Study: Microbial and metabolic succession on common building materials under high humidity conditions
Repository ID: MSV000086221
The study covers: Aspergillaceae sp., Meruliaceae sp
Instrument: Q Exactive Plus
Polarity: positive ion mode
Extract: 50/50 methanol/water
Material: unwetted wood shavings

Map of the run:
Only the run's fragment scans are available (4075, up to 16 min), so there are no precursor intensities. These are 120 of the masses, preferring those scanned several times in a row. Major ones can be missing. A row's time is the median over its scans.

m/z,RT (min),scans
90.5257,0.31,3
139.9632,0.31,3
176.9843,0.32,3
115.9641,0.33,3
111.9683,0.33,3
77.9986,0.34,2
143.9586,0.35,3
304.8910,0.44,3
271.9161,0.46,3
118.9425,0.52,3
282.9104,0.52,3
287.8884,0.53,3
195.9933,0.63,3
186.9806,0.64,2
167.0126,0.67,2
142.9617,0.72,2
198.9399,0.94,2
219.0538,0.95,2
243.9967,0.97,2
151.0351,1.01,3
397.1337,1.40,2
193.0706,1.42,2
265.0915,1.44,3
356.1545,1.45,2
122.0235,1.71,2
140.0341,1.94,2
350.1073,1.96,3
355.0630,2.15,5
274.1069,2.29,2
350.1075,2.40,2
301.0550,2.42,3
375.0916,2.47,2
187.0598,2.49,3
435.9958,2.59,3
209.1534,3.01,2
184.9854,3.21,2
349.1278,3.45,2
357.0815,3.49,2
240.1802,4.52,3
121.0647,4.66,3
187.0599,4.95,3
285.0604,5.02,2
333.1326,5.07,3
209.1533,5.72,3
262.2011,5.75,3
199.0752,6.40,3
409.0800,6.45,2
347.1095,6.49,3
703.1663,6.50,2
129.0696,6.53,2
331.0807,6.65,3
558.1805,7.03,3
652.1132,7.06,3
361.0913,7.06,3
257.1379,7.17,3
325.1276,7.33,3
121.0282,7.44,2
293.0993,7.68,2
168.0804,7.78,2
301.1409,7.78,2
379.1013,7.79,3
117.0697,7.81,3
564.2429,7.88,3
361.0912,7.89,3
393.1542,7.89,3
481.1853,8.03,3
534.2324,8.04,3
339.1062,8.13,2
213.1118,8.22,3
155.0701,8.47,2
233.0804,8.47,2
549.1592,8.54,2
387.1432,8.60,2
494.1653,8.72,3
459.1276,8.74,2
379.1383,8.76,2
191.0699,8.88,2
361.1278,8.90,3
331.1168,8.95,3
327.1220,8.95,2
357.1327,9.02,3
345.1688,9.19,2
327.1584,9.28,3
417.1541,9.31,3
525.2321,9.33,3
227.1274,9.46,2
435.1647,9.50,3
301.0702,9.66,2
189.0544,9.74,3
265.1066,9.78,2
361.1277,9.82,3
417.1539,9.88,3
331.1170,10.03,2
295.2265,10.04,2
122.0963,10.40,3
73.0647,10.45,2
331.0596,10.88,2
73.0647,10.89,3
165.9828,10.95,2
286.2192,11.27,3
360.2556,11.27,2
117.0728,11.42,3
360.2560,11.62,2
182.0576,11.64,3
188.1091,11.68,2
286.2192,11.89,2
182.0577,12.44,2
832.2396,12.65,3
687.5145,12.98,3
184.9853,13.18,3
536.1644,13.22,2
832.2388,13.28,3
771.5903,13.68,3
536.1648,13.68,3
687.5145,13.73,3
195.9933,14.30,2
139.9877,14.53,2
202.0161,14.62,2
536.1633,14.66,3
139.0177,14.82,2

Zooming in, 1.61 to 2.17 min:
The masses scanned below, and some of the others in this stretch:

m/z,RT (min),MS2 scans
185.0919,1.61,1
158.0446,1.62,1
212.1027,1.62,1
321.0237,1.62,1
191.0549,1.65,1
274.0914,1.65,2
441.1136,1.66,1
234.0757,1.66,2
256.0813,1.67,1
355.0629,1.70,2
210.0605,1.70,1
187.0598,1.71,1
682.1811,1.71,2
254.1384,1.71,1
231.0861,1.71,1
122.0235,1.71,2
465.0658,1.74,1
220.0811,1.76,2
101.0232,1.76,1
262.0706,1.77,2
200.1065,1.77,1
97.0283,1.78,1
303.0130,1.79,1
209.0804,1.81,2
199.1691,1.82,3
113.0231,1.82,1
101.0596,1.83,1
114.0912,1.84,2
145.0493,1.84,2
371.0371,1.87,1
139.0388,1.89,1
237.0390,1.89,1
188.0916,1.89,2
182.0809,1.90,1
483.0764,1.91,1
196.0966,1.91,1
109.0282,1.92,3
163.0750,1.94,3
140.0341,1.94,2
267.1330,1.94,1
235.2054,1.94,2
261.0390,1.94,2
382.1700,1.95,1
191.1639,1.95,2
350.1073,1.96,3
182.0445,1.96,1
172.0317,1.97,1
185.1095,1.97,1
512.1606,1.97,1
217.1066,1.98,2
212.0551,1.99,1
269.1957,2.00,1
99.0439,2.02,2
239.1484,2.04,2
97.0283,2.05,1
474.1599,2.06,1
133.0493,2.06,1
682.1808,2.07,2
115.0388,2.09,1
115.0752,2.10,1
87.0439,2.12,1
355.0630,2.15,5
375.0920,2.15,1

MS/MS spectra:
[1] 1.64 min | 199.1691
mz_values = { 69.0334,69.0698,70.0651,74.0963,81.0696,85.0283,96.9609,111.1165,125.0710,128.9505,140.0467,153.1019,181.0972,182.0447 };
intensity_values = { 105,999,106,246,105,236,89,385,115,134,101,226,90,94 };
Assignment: Fragments with one fitting formula: 111.1165 C8H15+, 85.0283 C4H5O2+, 81.0696 C6H9+, 69.0698 C5H9+, 69.0334 C4H5O+.

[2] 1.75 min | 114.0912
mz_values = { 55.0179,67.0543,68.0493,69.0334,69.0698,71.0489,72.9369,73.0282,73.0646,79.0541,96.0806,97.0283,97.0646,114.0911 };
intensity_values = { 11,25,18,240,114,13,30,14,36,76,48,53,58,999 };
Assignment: Composition C6H12NO+; not identified further.
Assigned peaks:
  114.0911 precursor
  97.0646 C6H9O+ (NH3 lost)
  96.0806 C6H10N+ (H2O lost)
  79.0541 C6H7+ (H2O + NH3 lost)
  73.0646 C4H9O+ (C2H3N lost)
  71.0489 C4H7O+ (C2H5N lost)
  69.0698 C5H9+ (CH3NO lost)
  69.0334 C4H5O+ (C2H7N lost)
  68.0493 C4H6N+ (C2H6O lost)
  67.0543 C5H7+ (CH5NO lost)
  55.0179 C3H3O+ (C3H9N lost)

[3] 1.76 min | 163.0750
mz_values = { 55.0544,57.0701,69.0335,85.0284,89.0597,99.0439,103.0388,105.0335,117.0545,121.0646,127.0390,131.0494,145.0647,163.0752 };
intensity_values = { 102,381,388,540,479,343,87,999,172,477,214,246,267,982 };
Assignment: Composition C10H11O2+; not identified further.
Assigned peaks:
  163.0752 precursor
  145.0647 C10H9O+ (H2O lost)
  131.0494 C9H7O+ (CH4O lost)
  121.0646 C8H9O+ (C2H2O lost)
  105.0335 C7H5O+ (C3H6O lost)
  99.0439 C5H7O2+ (C5H4 lost)
  85.0284 C4H5O2+ (C6H6 lost)
  69.0335 C4H5O+ (C6H6O lost)
  55.0544 C4H7+

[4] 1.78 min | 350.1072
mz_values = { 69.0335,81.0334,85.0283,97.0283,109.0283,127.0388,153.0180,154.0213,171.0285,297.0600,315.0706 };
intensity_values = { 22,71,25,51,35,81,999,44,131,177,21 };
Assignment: Likely formula C13H16O10 ([M+NH4]+, ion C13H20NO10+). Likely class: Benzene and substituted derivatives.
Chance of each structure for C13H16O10 [M+NH4]+:
  0.17 6-O-galloyl-glucose, O=C(OCC1OC(O)C(O)C(O)C1O)c1cc(O)c(O)c(O)c1
  0.04 6-O-Galloylglucose, O=CC(O)C(O)C(O)C(O)COC(=O)c1cc(O)c(O)c(O)c1
  0.79 something else
Assigned peaks:
  297.0600 C13H13O8+ (2 H2O + NH3 lost)
  171.0285 C7H7O5+
  153.0180 C7H5O4+
  127.0388 C6H7O3+
  97.0283 C5H5O2+
  81.0334 C5H5O+

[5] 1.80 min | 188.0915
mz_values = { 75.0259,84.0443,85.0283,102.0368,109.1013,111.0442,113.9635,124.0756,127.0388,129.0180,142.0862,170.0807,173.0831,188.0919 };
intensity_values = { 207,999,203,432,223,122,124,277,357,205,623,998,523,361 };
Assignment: Likely formula C8H13NO4 ([M+H]+, ion C8H14NO4+).
Assigned peaks:
  188.0919 precursor
  170.0807 C8H12NO3+ (H2O lost)
  142.0862 C7H12NO2+ (CH2O2 lost)
  129.0180 C5H5O4+ (C3H9N lost)
  127.0388 C6H7O3+ (C2H7NO lost)
  124.0756 C7H10NO+ (CH2O2 + H2O lost)
  111.0442 C6H7O2+ (C2H7NO2 lost)
  85.0283 C4H5O2+
  84.0443 C4H6NO+

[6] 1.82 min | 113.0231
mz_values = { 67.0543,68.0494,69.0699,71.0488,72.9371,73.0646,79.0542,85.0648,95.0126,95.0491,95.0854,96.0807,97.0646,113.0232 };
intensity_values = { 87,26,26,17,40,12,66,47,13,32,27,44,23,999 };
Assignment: Likely formula C5H4O3 ([M+H]+, ion C5H5O3+).

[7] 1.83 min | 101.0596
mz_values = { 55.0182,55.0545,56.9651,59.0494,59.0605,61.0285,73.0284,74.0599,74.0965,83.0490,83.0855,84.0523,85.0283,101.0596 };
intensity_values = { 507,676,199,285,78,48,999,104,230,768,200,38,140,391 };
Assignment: Composition C5H9O2+; not identified further.
Assigned peaks:
  101.0596 precursor
  85.0283 C4H5O2+ (CH4 lost)
  83.0490 C5H7O+ (H2O lost)
  73.0284 C3H5O2+ (C2H4 lost)
  61.0285 C2H5O2+ (C3H4 lost)
  59.0494 C3H7O+ (C2H2O lost)
  55.0545 C4H7+ (CH2O2 lost)
  55.0182 C3H3O+ (C2H6O lost)

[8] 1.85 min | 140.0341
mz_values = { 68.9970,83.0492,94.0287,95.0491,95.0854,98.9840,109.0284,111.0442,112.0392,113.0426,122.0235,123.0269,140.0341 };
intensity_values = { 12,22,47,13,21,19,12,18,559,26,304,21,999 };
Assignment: Likely formula C6H5NO3 ([M+H]+, ion C6H6NO3+).
Chance of each structure for C6H5NO3 [M+H]+:
  0.16 5-Hydroxypicolinic acid, O=C(O)c1ccc(O)cn1
  0.03 2-oxo-3H-pyridine-6-carboxylic acid, O=C1CC=CC(C(=O)O)=N1
  0.81 something else
Assigned peaks:
  140.0341 precursor
  122.0235 C6H4NO2+ (H2O lost)
  112.0392 C5H6NO2+ (CO lost)
  94.0287 C5H4NO+ (CH2O2 lost)

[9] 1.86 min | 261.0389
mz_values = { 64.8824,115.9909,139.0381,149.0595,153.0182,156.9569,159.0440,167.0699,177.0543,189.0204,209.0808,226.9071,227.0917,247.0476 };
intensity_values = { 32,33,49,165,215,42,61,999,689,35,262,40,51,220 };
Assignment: Best ion formula, uncertain: C13H9O6+. Some main peaks are unassigned, so the spectrum may be mixed.

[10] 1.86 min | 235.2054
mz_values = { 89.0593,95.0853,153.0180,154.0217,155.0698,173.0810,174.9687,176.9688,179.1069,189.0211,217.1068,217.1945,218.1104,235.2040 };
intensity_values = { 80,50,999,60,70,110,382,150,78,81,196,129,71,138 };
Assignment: Best ion formula, uncertain: C16H27O+. Some main peaks are unassigned, so the spectrum may be mixed.

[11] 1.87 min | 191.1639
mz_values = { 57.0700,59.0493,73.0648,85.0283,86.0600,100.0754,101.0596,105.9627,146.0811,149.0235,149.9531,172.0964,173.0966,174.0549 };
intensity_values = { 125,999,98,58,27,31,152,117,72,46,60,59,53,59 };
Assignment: Likely formula C10H22O3 ([M+H]+, ion C10H23O3+). Likely class: Organooxygen compounds.
Chance of each structure for C10H22O3 [M+H]+:
  0.07 1-(1-butoxypropan-2-yloxy)propan-2-ol, CCCCOCC(C)OCC(C)O
  0.07 3-(3-butoxypropoxy)propan-1-ol, CCCCOCCCOCCCO (in silico)
  0.86 something else
Assigned peaks:
  101.0596 C5H9O2+
  73.0648 C4H9O+
  59.0493 C3H7O+
  57.0700 C4H9+

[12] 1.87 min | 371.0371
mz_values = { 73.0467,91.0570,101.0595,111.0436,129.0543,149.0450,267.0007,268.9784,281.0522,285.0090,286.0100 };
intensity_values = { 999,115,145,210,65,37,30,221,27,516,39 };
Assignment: Likely siloxane background ion.

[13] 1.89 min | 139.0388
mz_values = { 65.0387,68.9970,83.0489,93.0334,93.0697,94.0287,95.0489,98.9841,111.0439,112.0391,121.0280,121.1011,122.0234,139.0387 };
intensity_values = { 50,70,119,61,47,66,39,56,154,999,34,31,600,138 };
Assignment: Likely formula C7H6O3 ([M+H]+, ion C7H7O3+). Some main peaks are unassigned, so the spectrum may be mixed.

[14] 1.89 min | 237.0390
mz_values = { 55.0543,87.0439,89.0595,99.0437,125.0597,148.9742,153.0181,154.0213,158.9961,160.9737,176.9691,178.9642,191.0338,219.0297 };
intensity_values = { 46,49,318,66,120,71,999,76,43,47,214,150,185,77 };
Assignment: Composition C11H9O6+; not identified further.
Assigned peaks:
  191.0338 C10H7O4+ (CH2O2 lost)
  153.0181 C7H5O4+ (C4H4O2 lost)

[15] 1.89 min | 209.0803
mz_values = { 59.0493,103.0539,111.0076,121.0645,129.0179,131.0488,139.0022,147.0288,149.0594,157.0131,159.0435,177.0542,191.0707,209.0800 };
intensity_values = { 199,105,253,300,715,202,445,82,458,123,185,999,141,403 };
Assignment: Composition C11H13O4+; not identified further.
Assigned peaks:
  209.0800 precursor
  191.0707 C11H11O3+ (H2O lost)
  177.0542 C10H9O3+ (CH4O lost)
  159.0435 C10H7O2+
  149.0594 C9H9O2+ (C2H4O2 lost)
  131.0488 C9H7O+ (C2H6O3 lost)
  129.0179 C5H5O4+ (C6H8 lost)
  121.0645 C8H9O+ (C3H4O3 lost)
  111.0076 C5H3O3+ (C6H10O lost)
  103.0539 C8H7+
  59.0493 C3H7O+

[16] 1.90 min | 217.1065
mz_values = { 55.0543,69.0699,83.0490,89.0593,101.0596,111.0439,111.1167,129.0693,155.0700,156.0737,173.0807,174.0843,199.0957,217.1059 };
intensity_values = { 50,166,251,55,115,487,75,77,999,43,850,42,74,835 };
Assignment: Composition C10H17O5+; not identified further.
Assigned peaks:
  217.1059 precursor
  199.0957 C10H15O4+ (H2O lost)
  173.0807 C8H13O4+ (C2H4O lost)
  155.0700 C8H11O3+ (C2H6O2 lost)
  111.1167 C8H15+
  111.0439 C6H7O2+
  101.0596 C5H9O2+
  89.0593 C4H9O2+
  83.0490 C5H7O+
  69.0699 C5H9+
  55.0543 C4H7+

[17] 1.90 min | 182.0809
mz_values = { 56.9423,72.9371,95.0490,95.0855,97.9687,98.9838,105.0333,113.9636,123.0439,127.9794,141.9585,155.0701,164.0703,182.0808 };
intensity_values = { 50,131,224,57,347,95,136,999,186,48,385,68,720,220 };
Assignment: Best ion formula, uncertain: C9H12NO3+. Some main peaks are unassigned, so the spectrum may be mixed.

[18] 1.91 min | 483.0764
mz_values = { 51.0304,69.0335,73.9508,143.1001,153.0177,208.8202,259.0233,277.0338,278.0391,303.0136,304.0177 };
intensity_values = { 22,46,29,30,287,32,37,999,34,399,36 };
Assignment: Composition C20H19O14+; not identified further. Likely class: Tannins.
Assigned peaks:
  277.0338 C13H9O7+
  153.0177 C7H5O4+
  69.0335 C4H5O+

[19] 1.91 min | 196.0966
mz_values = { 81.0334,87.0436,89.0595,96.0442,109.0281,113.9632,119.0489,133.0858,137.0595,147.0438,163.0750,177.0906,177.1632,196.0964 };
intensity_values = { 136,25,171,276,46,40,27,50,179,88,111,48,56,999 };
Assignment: Likely formula C10H13NO3 ([M+H]+, ion C10H14NO3+).
Assigned peaks:
  196.0964 precursor
  147.0438 C9H7O2+
  137.0595 C8H9O2+ (C2H5NO lost)
  119.0489 C8H7O+ (C2H7NO2 lost)
  109.0281 C6H5O2+ (C4H9NO lost)
  96.0442 C5H6NO+
  89.0595 C4H9O2+
  87.0436 C4H7O2+
  81.0334 C5H5O+

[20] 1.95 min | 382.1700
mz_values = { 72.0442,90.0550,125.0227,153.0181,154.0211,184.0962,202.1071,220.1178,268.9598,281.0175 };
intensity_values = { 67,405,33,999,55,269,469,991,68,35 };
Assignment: Best ion formula, uncertain: C15H28NO10+.
Chance of each structure for C15H27NO10 [M+H]+:
  0.23 CC(C)(COC1OC(CO)C(O)C(O)C1O)C(O)C(=O)NCCC(=O)O
  0.77 something else
Assigned peaks:
  220.1178 C9H18NO5+
  202.1071 C9H16NO4+
  184.0962 C9H14NO3+
  153.0181 C7H5O4+
  90.0550 C3H8NO2+
  72.0442 C3H6NO+

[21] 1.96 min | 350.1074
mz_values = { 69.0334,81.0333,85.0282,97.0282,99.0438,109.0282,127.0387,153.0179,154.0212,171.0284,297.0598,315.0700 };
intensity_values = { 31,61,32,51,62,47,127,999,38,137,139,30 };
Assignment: Composition C13H20NO10+; not identified further. Likely class: Benzene and substituted derivatives.
Assigned peaks:
  297.0598 C13H13O8+ (2 H2O + NH3 lost)
  171.0284 C7H7O5+
  153.0179 C7H5O4+
  127.0387 C6H7O3+
  109.0282 C6H5O2+
  99.0438 C5H7O2+
  97.0282 C5H5O2+
  81.0333 C5H5O+

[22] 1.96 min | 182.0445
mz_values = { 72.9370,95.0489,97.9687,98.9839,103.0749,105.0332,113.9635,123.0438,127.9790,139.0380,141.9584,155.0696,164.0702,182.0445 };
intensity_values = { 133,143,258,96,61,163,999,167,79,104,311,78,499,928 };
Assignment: Precursor loses HNCO to 139.0380. Fragments with one fitting formula: 123.0438 C7H7O2+, 103.0749 C5H11O2+, 95.0489 C6H7O+.

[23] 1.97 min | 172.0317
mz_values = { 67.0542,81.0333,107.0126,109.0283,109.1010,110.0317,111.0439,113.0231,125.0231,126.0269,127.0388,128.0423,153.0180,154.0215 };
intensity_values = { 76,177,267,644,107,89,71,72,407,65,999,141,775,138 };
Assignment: Likely formula C7H6O5 ([M+H]+, ion C7H7O5+). What was isolated is the M+1 isotope of that ion.

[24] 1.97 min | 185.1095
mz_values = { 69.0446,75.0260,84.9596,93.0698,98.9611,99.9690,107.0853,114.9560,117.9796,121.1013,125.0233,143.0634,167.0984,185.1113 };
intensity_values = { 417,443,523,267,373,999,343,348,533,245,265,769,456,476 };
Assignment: Precursor loses H2O to 167.0984, C3H6 to 143.0634. Fragments with one fitting formula: 121.1013 C9H13+, 107.0853 C8H11+, 93.0698 C7H9+, 69.0446 C3H5N2+.

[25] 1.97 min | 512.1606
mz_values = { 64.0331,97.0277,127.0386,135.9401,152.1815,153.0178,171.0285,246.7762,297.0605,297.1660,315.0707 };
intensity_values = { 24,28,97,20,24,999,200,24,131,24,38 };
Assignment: Tentatively 6-O-Galloylsucrose, O=C(OCC1OC(OC2(CO)OC(CO)C(O)C2O)C(O)C(O)C1O)c1cc(O)c(O)c(O)c1 or a related isomer (C19H26O15, [M+NH4]+).
Chance of each structure for C19H26O15 [M+NH4]+:
  0.25 6-O-Galloylsucrose, O=C(OCC1OC(OC2(CO)OC(CO)C(O)C2O)C(O)C(O)C1O)c1cc(O)c(O)c(O)c1
  0.08 6a(2)-O-Galloylsucrose, O=C(OCC1OC(CO)(OC2OC(CO)C(O)C(O)C2O)C(O)C1O)c1cc(O)c(O)c(O)c1
  0.67 something else
Assigned peaks:
  171.0285 C7H7O5+
  153.0178 C7H5O4+
  127.0386 C6H7O3+

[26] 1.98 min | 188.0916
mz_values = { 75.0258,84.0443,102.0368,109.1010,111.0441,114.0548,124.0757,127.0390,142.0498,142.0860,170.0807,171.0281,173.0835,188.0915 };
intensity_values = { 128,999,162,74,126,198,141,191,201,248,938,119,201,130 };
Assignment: Likely formula C8H13NO4 ([M+H]+, ion C8H14NO4+). Likely class: Carboxylic acids and derivatives.
Assigned peaks:
  188.0915 precursor
  170.0807 C8H12NO3+ (H2O lost)
  142.0860 C7H12NO2+ (CH2O2 lost)
  142.0498 C6H8NO3+ (C2H6O lost)
  127.0390 C6H7O3+ (C2H7NO lost)
  124.0757 C7H10NO+ (CH2O2 + H2O lost)
  114.0548 C5H8NO2+ (C3H6O2 lost)
  111.0441 C6H7O2+ (C2H7NO2 lost)
  84.0443 C4H6NO+

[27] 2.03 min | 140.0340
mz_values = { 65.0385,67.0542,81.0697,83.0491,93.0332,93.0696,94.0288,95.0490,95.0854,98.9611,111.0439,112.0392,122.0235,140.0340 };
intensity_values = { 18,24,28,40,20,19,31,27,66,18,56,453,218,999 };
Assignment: Likely formula C6H5NO3 ([M+H]+, ion C6H6NO3+).
Chance of each structure for C6H5NO3 [M+H]+:
  0.08 5-Hydroxypicolinic acid, O=C(O)c1ccc(O)cn1
  0.03 2-oxo-3H-pyridine-6-carboxylic acid, O=C1CC=CC(C(=O)O)=N1
  0.89 something else
Assigned peaks:
  140.0340 precursor
  122.0235 C6H4NO2+ (H2O lost)
  112.0392 C5H6NO2+ (CO lost)
  94.0288 C5H4NO+ (CH2O2 lost)
  65.0385 C5H5+ (CHNO3 lost)

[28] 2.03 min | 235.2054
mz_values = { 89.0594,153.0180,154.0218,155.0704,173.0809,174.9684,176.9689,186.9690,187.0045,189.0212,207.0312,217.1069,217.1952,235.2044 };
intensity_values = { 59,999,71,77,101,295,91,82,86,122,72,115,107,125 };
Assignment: Best ion formula, uncertain: C16H27O+. Some main peaks are unassigned, so the spectrum may be mixed.

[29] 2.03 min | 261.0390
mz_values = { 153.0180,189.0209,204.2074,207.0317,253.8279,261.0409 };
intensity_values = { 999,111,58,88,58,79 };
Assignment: Composition C13H9O6+; not identified further.
Chance of each structure for C13H10O7 [M+H-H2O]+:
  0.26 Exifone, O=C(c1cc(O)c(O)c(O)c1)c1ccc(O)c(O)c1O
  0.74 something else
Assigned peaks:
  261.0409 precursor
  153.0180 C7H5O4+

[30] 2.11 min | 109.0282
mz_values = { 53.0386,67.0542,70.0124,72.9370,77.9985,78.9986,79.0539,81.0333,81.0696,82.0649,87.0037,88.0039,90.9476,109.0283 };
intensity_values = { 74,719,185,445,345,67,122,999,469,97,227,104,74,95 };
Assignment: Composition C6H5O2+; not identified further. Possibly formed in the source.

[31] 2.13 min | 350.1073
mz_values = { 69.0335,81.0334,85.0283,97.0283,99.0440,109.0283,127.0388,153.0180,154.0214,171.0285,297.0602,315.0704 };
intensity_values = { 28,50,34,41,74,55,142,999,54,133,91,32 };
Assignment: Composition C13H20NO10+; not identified further. Likely class: Benzene and substituted derivatives.
Assigned peaks:
  297.0602 C13H13O8+ (2 H2O + NH3 lost)
  171.0285 C7H7O5+
  153.0180 C7H5O4+
  127.0388 C6H7O3+
  109.0283 C6H5O2+
  99.0440 C5H7O2+
  97.0283 C5H5O2+
  81.0334 C5H5O+

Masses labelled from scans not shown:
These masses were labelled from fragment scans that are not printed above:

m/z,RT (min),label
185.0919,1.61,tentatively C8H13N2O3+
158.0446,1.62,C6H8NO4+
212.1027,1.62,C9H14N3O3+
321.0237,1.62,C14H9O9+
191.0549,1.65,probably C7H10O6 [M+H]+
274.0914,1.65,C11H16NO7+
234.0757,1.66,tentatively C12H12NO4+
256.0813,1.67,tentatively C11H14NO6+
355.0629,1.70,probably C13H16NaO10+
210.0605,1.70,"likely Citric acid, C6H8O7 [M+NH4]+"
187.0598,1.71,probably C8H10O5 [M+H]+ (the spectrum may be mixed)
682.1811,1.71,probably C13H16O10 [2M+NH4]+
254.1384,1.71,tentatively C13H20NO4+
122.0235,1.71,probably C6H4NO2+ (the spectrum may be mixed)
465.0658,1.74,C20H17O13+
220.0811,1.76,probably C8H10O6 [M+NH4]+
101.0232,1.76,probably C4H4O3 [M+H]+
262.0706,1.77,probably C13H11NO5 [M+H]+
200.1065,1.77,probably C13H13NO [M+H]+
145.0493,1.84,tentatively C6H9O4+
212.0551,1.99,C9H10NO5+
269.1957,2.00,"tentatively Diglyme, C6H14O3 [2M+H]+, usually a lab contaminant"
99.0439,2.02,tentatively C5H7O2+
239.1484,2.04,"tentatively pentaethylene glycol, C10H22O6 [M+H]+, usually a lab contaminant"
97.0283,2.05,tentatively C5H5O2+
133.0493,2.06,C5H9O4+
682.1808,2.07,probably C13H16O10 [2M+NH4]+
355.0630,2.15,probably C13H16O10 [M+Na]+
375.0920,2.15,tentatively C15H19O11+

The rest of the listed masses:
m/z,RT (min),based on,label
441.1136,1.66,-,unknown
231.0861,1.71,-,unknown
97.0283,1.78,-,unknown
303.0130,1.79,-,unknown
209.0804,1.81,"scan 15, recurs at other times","C11H13O4+ (perhaps background, or a peak's tail)"
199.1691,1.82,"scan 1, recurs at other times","unknown (perhaps background, or a peak's tail)"
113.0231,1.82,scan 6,probably C5H4O3 [M+H]+
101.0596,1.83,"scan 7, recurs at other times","C5H9O2+ (perhaps background, or a peak's tail)"
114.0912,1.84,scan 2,C6H12NO+
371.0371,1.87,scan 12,probably a siloxane background ion
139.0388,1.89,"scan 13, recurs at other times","probably C7H6O3 [M+H]+ (the spectrum may be mixed) (perhaps background, or a peak's tail)"
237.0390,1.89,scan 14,C11H9O6+
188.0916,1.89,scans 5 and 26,probably C8H13NO4 [M+H]+
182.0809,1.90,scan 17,tentatively C9H12NO3+ (the spectrum may be mixed)
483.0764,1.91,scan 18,C20H19O14+
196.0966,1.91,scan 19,probably C10H13NO3 [M+H]+
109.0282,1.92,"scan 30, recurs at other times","probably C6H5O2+ (perhaps background, or a peak's tail)"
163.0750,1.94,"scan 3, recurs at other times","C10H11O2+ (perhaps background, or a peak's tail)"
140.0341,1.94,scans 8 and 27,probably C6H5NO3 [M+H]+
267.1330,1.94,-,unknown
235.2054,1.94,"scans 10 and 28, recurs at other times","tentatively C16H27O+ (the spectrum may be mixed) (perhaps background, or a peak's tail)"
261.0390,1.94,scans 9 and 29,tentatively C13H9O6+ (the spectrum may be mixed)
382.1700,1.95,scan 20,tentatively C15H28NO10+
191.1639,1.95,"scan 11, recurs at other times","probably C10H22O3 [M+H]+ (perhaps background, or a peak's tail)"
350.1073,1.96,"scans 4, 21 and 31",probably C13H16O10 [M+NH4]+
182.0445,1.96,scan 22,unknown
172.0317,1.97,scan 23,perhaps an isotope peak of C7H7O5+
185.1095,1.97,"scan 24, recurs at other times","unknown (perhaps background, or a peak's tail)"
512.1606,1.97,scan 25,"tentatively 6-O-Galloylsucrose or an isomer, C19H26O15 [M+NH4]+"
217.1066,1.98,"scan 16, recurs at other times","C10H17O5+ (perhaps background, or a peak's tail)"
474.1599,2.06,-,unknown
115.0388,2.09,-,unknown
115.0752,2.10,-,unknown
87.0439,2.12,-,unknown